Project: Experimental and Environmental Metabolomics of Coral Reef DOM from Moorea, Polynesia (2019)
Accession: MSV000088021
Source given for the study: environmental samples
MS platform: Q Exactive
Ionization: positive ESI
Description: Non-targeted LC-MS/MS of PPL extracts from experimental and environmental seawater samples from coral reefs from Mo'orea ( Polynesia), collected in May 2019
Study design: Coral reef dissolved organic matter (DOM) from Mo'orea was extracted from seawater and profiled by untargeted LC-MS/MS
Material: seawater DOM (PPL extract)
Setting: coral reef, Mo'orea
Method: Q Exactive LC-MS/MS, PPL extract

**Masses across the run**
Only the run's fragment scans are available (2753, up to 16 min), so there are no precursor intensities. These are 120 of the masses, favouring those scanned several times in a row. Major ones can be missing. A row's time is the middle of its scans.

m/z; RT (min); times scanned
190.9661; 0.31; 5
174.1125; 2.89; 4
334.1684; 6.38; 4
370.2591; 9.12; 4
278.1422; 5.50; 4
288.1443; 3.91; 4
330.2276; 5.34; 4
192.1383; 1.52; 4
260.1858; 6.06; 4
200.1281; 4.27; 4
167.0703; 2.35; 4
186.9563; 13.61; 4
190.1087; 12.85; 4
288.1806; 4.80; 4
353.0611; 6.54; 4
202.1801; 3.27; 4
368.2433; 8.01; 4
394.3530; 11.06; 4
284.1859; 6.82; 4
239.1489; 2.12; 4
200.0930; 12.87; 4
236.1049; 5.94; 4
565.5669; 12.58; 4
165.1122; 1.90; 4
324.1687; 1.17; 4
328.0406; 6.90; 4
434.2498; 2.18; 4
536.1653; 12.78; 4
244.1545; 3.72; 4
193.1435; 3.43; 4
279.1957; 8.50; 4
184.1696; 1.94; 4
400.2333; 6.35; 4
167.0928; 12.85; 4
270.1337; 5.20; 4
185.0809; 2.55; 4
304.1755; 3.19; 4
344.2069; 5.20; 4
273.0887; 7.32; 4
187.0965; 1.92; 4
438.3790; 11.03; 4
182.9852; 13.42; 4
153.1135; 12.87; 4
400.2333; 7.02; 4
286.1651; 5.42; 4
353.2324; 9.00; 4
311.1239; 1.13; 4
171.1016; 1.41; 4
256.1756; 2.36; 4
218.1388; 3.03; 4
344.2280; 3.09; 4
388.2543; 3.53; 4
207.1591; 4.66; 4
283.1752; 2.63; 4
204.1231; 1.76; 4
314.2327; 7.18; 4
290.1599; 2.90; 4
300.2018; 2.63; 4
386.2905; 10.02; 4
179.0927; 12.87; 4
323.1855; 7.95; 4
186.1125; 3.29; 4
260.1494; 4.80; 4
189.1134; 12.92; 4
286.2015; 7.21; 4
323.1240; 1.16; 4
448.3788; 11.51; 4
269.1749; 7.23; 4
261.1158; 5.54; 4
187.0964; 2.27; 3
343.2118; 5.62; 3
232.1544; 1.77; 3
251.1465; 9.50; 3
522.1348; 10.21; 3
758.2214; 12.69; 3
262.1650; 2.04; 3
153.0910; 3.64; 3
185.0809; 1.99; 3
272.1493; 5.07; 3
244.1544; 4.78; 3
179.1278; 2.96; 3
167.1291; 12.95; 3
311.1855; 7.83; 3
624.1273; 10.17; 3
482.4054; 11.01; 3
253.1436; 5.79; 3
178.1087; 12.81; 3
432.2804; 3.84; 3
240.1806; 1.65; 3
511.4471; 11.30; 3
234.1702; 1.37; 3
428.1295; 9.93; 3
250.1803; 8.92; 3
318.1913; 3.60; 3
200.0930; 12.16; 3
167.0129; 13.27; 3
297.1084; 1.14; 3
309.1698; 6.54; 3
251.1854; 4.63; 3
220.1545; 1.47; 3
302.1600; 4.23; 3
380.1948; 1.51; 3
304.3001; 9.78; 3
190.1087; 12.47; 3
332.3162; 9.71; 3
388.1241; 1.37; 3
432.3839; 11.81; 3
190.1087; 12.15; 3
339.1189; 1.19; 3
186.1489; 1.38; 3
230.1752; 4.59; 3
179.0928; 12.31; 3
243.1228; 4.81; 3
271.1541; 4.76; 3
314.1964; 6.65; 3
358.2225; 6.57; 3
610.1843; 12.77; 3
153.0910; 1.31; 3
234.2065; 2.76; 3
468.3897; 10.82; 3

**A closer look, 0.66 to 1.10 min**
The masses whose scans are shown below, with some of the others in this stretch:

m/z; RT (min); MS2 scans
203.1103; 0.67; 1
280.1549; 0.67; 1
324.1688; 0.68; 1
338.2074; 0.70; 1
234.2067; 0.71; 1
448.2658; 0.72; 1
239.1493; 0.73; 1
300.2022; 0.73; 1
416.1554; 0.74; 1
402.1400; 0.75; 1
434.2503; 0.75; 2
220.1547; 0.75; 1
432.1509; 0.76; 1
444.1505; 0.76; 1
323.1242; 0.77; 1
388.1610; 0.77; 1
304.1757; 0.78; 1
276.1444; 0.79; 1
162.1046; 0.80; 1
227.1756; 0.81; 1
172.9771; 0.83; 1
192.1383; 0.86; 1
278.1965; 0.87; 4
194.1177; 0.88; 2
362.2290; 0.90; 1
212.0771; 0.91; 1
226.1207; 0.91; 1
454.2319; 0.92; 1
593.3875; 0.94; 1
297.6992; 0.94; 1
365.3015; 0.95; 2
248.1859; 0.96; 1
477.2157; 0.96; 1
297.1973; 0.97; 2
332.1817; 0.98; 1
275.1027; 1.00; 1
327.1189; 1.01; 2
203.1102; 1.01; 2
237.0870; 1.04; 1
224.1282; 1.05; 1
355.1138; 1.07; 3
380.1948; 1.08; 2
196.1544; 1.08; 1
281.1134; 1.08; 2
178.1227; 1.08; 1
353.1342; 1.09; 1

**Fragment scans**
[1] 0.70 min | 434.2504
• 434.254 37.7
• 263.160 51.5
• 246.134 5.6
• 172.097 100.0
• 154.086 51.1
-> Tentative formulas, best first: C19H36N3O8+, score 0.12. Fragments with one fitting formula: 172.097 C8H14NO3+, 154.086 C8H12NO2+.

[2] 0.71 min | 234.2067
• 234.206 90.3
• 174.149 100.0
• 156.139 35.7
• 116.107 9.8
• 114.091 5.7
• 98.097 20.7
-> Ion formula C12H28NO3+; adduct and structure open. Likely class: Organooxygen compounds.
Assigned peaks: m/z 98.097 C6H12N+; m/z 114.091 C6H12NO+; m/z 116.107 C6H14NO+; m/z 156.139 C9H18NO+; m/z 174.149 C9H20NO2+ (C3H8O lost); m/z 234.206 precursor

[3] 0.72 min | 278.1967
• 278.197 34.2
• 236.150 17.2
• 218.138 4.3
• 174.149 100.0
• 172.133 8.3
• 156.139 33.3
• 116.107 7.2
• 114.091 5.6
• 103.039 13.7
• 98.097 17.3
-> Ion C13H28NO5+, likely [M+H]+ of C13H27NO5; structure open. Likely class: Carboxylic acids and derivatives.
Assigned peaks: m/z 98.097 C6H12N+; m/z 103.039 C4H7O3+; m/z 114.091 C6H12NO+; m/z 116.107 C6H14NO+; m/z 156.139 C9H18NO+; m/z 172.133 C9H18NO2+; m/z 174.149 C9H20NO2+; m/z 218.138 C10H20NO4+ (C3H8O lost); m/z 236.150 C10H22NO5+ (C3H6 lost); m/z 278.197 precursor

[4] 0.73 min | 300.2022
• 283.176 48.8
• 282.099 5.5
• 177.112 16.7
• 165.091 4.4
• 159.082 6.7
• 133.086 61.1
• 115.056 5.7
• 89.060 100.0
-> C12H26O7, seen as [M+NH4]+; assigned to Hexaethylene glycol, OCCOCCOCCOCCOCCOCCO. Likely class: Organooxygen compounds.
Candidates for C12H26O7 [M+NH4]+, with the chance of each: Hexaethylene glycol, OCCOCCOCCOCCOCCOCCO, p=0.92; none of these, p=0.08
Assigned peaks: m/z 89.060 C4H9O2+ from *CCOCCO; m/z 165.091 C10H13O2+; m/z 283.176 C12H27O7+ (NH3 lost)

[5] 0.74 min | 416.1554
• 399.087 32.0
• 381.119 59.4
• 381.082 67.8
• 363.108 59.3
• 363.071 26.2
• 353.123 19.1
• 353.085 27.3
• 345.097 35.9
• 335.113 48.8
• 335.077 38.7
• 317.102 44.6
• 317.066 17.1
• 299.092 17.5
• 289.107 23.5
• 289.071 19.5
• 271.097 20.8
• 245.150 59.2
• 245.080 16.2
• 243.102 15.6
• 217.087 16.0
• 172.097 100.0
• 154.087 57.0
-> Ion formula C18H26NO10+; adduct and structure open.
Assigned peaks: m/z 154.087 C8H12NO2+; m/z 172.097 C8H14NO3+; m/z 217.087 C13H13O3+; m/z 243.102 C15H15O3+; m/z 271.097 C16H15O4+; m/z 289.071 C15H13O6+; m/z 289.107 C16H17O5+; m/z 299.092 C17H15O5+; m/z 317.066 C16H13O7+; m/z 317.102 C17H17O6+; m/z 335.077 C16H15O8+; m/z 335.113 C17H19O7+; m/z 345.097 C18H17O7+; m/z 353.123 C17H21O8+ (CH5NO2 lost); m/z 363.108 C18H19O8+ (2 H2O + NH3 lost); m/z 381.119 C18H21O9+ (H2O + NH3 lost)

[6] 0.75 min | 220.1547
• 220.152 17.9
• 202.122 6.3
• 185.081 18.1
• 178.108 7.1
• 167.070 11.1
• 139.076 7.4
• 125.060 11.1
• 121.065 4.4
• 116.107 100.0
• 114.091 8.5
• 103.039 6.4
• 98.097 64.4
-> Ion formula C10H22NO4+; adduct and structure open.
Assigned peaks: m/z 98.097 C6H12N+; m/z 103.039 C4H7O3+; m/z 114.091 C6H12NO+; m/z 116.107 C6H14NO+; m/z 121.065 C8H9O+; m/z 125.060 C7H9O2+; m/z 139.076 C8H11O2+; m/z 178.108 C7H16NO4+ (C3H6 lost); m/z 220.152 precursor

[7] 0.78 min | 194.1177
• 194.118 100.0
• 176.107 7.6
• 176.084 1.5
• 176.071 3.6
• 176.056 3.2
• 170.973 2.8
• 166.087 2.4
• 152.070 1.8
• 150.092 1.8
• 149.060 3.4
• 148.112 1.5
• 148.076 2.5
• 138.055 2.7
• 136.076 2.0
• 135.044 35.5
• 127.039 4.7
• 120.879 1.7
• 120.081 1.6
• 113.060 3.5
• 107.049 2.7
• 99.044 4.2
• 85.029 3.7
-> Ion formula C11H16NO2+; adduct and structure open.
Assigned peaks: m/z 85.029 C4H5O2+; m/z 99.044 C5H7O2+ (C6H9N lost); m/z 107.049 C7H7O+ (C4H9NO lost); m/z 113.060 C6H9O2+ (C5H7N lost); m/z 120.081 C8H10N+ (C3H6O2 lost); m/z 135.044 C8H7O2+ (C3H9N lost); m/z 136.076 C8H10NO+ (C3H6O lost); m/z 138.055 C7H8NO2+ (C4H8 lost); m/z 148.076 C9H10NO+ (C2H6O lost); m/z 148.112 C10H14N+ (CH2O2 lost); m/z 149.060 C9H9O2+ (C2H7N lost); m/z 150.092 C9H12NO+ (C2H4O lost); m/z 152.070 C8H10NO2+ (C3H6 lost); m/z 166.087 C9H12NO2+ (C2H4 lost); m/z 176.107 C11H14NO+ (H2O lost); m/z 194.118 precursor

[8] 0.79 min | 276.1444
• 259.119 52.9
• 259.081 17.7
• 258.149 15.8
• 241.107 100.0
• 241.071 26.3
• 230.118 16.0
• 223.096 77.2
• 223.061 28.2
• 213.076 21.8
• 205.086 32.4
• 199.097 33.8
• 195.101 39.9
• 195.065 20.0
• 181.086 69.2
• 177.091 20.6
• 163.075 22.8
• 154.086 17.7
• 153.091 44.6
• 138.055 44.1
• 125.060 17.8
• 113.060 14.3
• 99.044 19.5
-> Ion formula C12H22NO6+; adduct and structure open.
Assigned peaks: m/z 99.044 C5H7O2+; m/z 113.060 C6H9O2+; m/z 125.060 C7H9O2+; m/z 153.091 C9H13O2+; m/z 154.086 C8H12NO2+; m/z 163.075 C10H11O2+; m/z 177.091 C11H13O2+; m/z 181.086 C10H13O3+; m/z 195.065 C10H11O4+; m/z 195.101 C11H15O3+; m/z 199.097 C10H15O4+ (C2H7NO2 lost); m/z 205.086 C12H13O3+; m/z 213.076 C10H13O5+; m/z 223.096 C12H15O4+ (2 H2O + NH3 lost); m/z 241.107 C12H17O5+ (H2O + NH3 lost); m/z 259.119 C12H19O6+ (NH3 lost)

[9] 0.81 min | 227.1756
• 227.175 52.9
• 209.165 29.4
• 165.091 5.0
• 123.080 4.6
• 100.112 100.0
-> Ion formula C12H23N2O2+; adduct and structure open.
Assigned peaks: m/z 100.112 C6H14N+; m/z 209.165 C12H21N2O+ (H2O lost); m/z 227.175 precursor

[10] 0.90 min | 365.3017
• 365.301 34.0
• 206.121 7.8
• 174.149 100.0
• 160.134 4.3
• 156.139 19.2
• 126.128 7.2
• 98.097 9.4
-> Ion C18H41N2O5+, likely [M+H]+ of C18H40N2O5; structure open.
Candidates for C18H40N2O5 [M+H]+, with the chance of each: CC(O)CN(CC(C)O)CC(C)OC(C)CN(CC(C)O)CC(C)O, p=0.42; CC(O)CN(CC(C)O)C(C)COCC(C)N(CC(C)O)CC(C)O (in silico), p=0.08; none of these, p=0.50
Assigned peaks: m/z 98.097 C6H12N+; m/z 126.128 C8H16N+; m/z 156.139 C9H18NO+; m/z 160.134 C8H18NO2+; m/z 174.149 C9H20NO2+; m/z 365.301 precursor

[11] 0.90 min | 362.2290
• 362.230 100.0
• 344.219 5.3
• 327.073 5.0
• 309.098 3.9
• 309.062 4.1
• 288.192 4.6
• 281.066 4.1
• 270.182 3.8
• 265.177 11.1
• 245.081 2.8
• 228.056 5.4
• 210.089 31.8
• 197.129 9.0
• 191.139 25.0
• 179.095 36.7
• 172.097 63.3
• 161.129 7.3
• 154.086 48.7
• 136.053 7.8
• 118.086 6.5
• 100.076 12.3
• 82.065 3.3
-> Best ion formula, uncertain: C16H32N3O6+. Another ion of the same compound would help confirm this.
Assigned peaks: m/z 82.065 C5H8N+; m/z 100.076 C5H10NO+; m/z 118.086 C5H12NO2+; m/z 136.053 C8H8O2+•; m/z 154.086 C8H12NO2+; m/z 161.129 C7H17N2O2+; m/z 172.097 C8H14NO3+; m/z 179.095 C10H13NO2+•; m/z 191.139 C8H19N2O3+; m/z 197.129 C10H17N2O2+; m/z 265.177 C11H25N2O5+ (C5H7NO lost); m/z 270.182 C13H24N3O3+ (C3H8O3 lost); m/z 288.192 C13H26N3O4+ (C3H6O2 lost); m/z 344.219 C16H30N3O5+ (H2O lost); m/z 362.230 precursor

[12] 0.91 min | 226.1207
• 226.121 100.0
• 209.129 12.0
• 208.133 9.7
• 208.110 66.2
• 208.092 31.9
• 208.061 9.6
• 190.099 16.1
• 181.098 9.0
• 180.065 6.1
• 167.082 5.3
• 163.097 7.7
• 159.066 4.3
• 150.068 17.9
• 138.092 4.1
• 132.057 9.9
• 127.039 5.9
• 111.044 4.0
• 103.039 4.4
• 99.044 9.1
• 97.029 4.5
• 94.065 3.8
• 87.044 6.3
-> Mass differences fit H2O to 208.110, 2 H2O to 190.099. Fragments with one fitting formula: 159.066 C7H11O4+, 138.092 C8H12NO+, 127.039 C6H7O3+, 111.044 C6H7O2+, 97.029 C5H5O2+, 94.065 C6H8N+, 87.044 C4H7O2+.

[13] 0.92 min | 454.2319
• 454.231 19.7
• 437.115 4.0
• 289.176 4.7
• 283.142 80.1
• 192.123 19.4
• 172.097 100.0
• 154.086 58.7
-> Fragments with one fitting formula: 172.097 C8H14NO3+, 154.086 C8H12NO2+.

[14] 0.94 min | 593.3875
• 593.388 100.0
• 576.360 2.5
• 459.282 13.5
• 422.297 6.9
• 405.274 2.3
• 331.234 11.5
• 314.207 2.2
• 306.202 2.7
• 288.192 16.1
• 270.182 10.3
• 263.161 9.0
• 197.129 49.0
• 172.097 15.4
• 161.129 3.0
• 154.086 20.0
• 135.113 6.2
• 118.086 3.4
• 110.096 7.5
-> Tentative formulas, best first: C26H53N6O9+, score 0.13. Fragments with one fitting formula: 172.097 C8H14NO3+, 161.129 C7H17N2O2+, 154.086 C8H12NO2+, 135.113 C5H15N2O2+, 118.086 C5H12NO2+, 110.096 C7H12N+.

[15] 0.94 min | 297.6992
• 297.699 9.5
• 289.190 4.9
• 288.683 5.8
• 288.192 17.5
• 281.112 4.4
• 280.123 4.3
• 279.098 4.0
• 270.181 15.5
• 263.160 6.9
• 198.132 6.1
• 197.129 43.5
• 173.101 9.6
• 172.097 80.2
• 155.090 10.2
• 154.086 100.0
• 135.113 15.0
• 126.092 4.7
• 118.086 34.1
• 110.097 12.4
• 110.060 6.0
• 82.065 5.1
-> Fragments with one fitting formula: 82.065 C5H8N+.

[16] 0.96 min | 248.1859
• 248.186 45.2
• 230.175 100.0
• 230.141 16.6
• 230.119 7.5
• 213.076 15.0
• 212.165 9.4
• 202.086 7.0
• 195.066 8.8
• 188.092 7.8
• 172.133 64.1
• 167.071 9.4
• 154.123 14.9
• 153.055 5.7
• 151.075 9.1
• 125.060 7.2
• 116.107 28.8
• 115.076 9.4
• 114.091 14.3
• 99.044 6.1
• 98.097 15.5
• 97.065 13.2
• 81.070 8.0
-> Ion C12H26NO4+, likely [M+H]+ of C12H25NO4; structure open.
Candidates for C12H25NO4 [M+H]+, with the chance of each: 6-[bis(2-hydroxypropyl)amino]hexanoic acid, CC(O)CN(CCCCCC(=O)O)CC(C)O, p=0.14; none of these, p=0.86
Assigned peaks: m/z 81.070 C6H9+; m/z 97.065 C6H9O+; m/z 98.097 C6H12N+; m/z 99.044 C5H7O2+; m/z 114.091 C6H12NO+; m/z 115.076 C6H11O2+; m/z 116.107 C6H14NO+; m/z 125.060 C7H9O2+; m/z 154.123 C9H16NO+; m/z 172.133 C9H18NO2+ (C3H8O2 lost); m/z 212.165 C12H22NO2+ (2 H2O lost); m/z 230.175 C12H24NO3+ (H2O lost); m/z 248.186 precursor

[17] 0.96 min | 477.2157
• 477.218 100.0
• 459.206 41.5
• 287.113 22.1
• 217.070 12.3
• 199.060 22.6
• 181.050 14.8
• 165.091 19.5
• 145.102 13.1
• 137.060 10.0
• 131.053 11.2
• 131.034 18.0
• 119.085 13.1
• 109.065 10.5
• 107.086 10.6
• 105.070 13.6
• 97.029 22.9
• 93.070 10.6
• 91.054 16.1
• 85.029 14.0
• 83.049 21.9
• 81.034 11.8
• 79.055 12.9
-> Mass differences fit H2O to 459.206. Fragments with one fitting formula: 165.091 C10H13O2+, 145.102 C11H13+, 137.060 C8H9O2+, 131.034 C5H7O4+, 119.085 C9H11+, 109.065 C7H9O+, 107.086 C8H11+, 105.070 C8H9+, 97.029 C5H5O2+, 93.070 C7H9+, 91.054 C7H7+, 85.029 C4H5O2+, 83.049 C5H7O+, 81.034 C5H5O+, 79.055 C6H7+. Commonly read as 91.054 (benzyl or tropylium), though other structures fit.

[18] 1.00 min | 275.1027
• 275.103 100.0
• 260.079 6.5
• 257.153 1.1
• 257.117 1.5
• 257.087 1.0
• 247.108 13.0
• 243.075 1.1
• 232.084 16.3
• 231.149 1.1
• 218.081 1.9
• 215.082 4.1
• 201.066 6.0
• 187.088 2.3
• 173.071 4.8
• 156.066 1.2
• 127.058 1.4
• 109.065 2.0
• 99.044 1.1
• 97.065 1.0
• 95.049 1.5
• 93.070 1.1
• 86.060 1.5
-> Ion C14H15N2O4+, likely [M+H]+ of C14H14N2O4; structure open.
Assigned peaks: m/z 86.060 C4H8NO+; m/z 93.070 C7H9+; m/z 95.049 C6H7O+; m/z 97.065 C6H9O+; m/z 99.044 C5H7O2+; m/z 109.065 C7H9O+; m/z 156.066 C7H10NO3+; m/z 173.071 C10H9N2O+; m/z 187.088 C11H11N2O+ (C3H4O3 lost); m/z 201.066 C11H9N2O2+ (C3H6O2 lost); m/z 215.082 C12H11N2O2+ (C2H4O2 lost); m/z 218.081 C12H12NO3+ (C2H3NO lost); m/z 232.084 C12H12N2O3+•; m/z 247.108 C13H15N2O3+ (CO lost); m/z 260.079 C13H12N2O4+•; m/z 275.103 precursor

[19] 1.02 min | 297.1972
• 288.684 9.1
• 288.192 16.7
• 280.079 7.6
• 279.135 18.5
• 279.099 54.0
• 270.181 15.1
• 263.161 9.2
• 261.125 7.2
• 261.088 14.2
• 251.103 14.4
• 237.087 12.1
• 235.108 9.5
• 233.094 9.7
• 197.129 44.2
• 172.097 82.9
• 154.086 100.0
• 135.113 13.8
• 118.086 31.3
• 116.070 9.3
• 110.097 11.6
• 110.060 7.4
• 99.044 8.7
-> Fragments with one fitting formula: 135.113 C5H15N2O2+, 118.086 C5H12NO2+, 110.097 C7H12N+, 110.060 C6H8NO+.

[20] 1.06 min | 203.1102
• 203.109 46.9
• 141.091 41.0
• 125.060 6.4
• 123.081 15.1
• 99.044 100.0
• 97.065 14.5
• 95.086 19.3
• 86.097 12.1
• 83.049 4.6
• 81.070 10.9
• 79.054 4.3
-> Level 4: C10H19O2S+.
Assigned peaks: m/z 79.054 C6H7+; m/z 81.070 C6H9+; m/z 83.049 C5H7O+; m/z 95.086 C7H11+; m/z 97.065 C6H9O+; m/z 99.044 C5H7O2+; m/z 125.060 C7H9O2+; m/z 141.091 C8H13O2+ (C2H6S lost); m/z 203.109 precursor

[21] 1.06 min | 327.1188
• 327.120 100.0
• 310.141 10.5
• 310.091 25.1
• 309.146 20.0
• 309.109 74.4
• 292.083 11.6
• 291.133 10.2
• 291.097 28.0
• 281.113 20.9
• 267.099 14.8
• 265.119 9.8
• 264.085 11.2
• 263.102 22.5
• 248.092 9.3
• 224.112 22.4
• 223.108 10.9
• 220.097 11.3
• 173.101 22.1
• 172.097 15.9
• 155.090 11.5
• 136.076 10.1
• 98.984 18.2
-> Ion formula C14H19N2O7+; adduct and structure open.
Assigned peaks: m/z 136.076 C8H10NO+; m/z 172.097 C8H14NO3+; m/z 220.097 C12H14NO3+; m/z 223.108 C11H15N2O3+; m/z 248.092 C13H14NO4+ (CH5NO3 lost); m/z 263.102 C13H15N2O4+ (CH2O2 + H2O lost); m/z 265.119 C13H17N2O4+ (CH2O3 lost); m/z 281.113 C13H17N2O5+ (CH2O2 lost); m/z 291.097 C14H15N2O5+ (2 H2O lost); m/z 309.109 C14H17N2O6+ (H2O lost); m/z 327.120 precursor

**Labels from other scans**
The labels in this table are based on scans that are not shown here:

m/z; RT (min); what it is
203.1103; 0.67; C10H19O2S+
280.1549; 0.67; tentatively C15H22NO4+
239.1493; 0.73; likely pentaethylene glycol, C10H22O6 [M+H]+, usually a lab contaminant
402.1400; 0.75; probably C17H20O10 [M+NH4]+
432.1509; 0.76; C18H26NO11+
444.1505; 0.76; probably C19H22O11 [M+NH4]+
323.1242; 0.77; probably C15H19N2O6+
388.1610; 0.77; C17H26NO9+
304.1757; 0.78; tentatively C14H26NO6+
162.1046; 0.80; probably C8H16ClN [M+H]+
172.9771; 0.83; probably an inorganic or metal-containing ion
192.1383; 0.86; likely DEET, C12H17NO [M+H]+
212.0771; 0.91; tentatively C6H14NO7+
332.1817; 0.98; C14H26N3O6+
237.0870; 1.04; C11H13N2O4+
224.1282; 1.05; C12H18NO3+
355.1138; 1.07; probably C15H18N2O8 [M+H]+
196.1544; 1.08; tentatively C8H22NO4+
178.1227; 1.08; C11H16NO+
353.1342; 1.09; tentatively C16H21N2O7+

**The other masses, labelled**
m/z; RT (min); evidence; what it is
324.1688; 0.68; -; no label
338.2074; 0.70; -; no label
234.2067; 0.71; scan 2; C12H28NO3+
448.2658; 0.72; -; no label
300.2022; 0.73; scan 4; Hexaethylene glycol, C12H26O7 [M+NH4]+, usually a lab contaminant
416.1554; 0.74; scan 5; C18H26NO10+
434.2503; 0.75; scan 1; no label
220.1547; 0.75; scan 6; C10H22NO4+
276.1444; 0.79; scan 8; C12H22NO6+
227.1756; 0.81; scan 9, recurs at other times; C12H23N2O2+ (perhaps background, or a peak's tail)
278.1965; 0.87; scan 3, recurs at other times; probably C13H27NO5 [M+H]+ (perhaps background, or a peak's tail)
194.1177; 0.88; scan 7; C11H16NO2+
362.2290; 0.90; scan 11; tentatively C16H32N3O6+
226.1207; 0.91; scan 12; no label
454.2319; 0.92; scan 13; no label
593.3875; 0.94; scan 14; no label
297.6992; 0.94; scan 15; no label
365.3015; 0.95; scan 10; probably C18H40N2O5 [M+H]+
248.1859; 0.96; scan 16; probably C12H25NO4 [M+H]+
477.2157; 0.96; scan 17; no label
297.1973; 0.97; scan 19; no label
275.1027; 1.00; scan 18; probably C14H14N2O4 [M+H]+
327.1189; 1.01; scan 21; C14H19N2O7+
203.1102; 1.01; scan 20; C10H19O2S+
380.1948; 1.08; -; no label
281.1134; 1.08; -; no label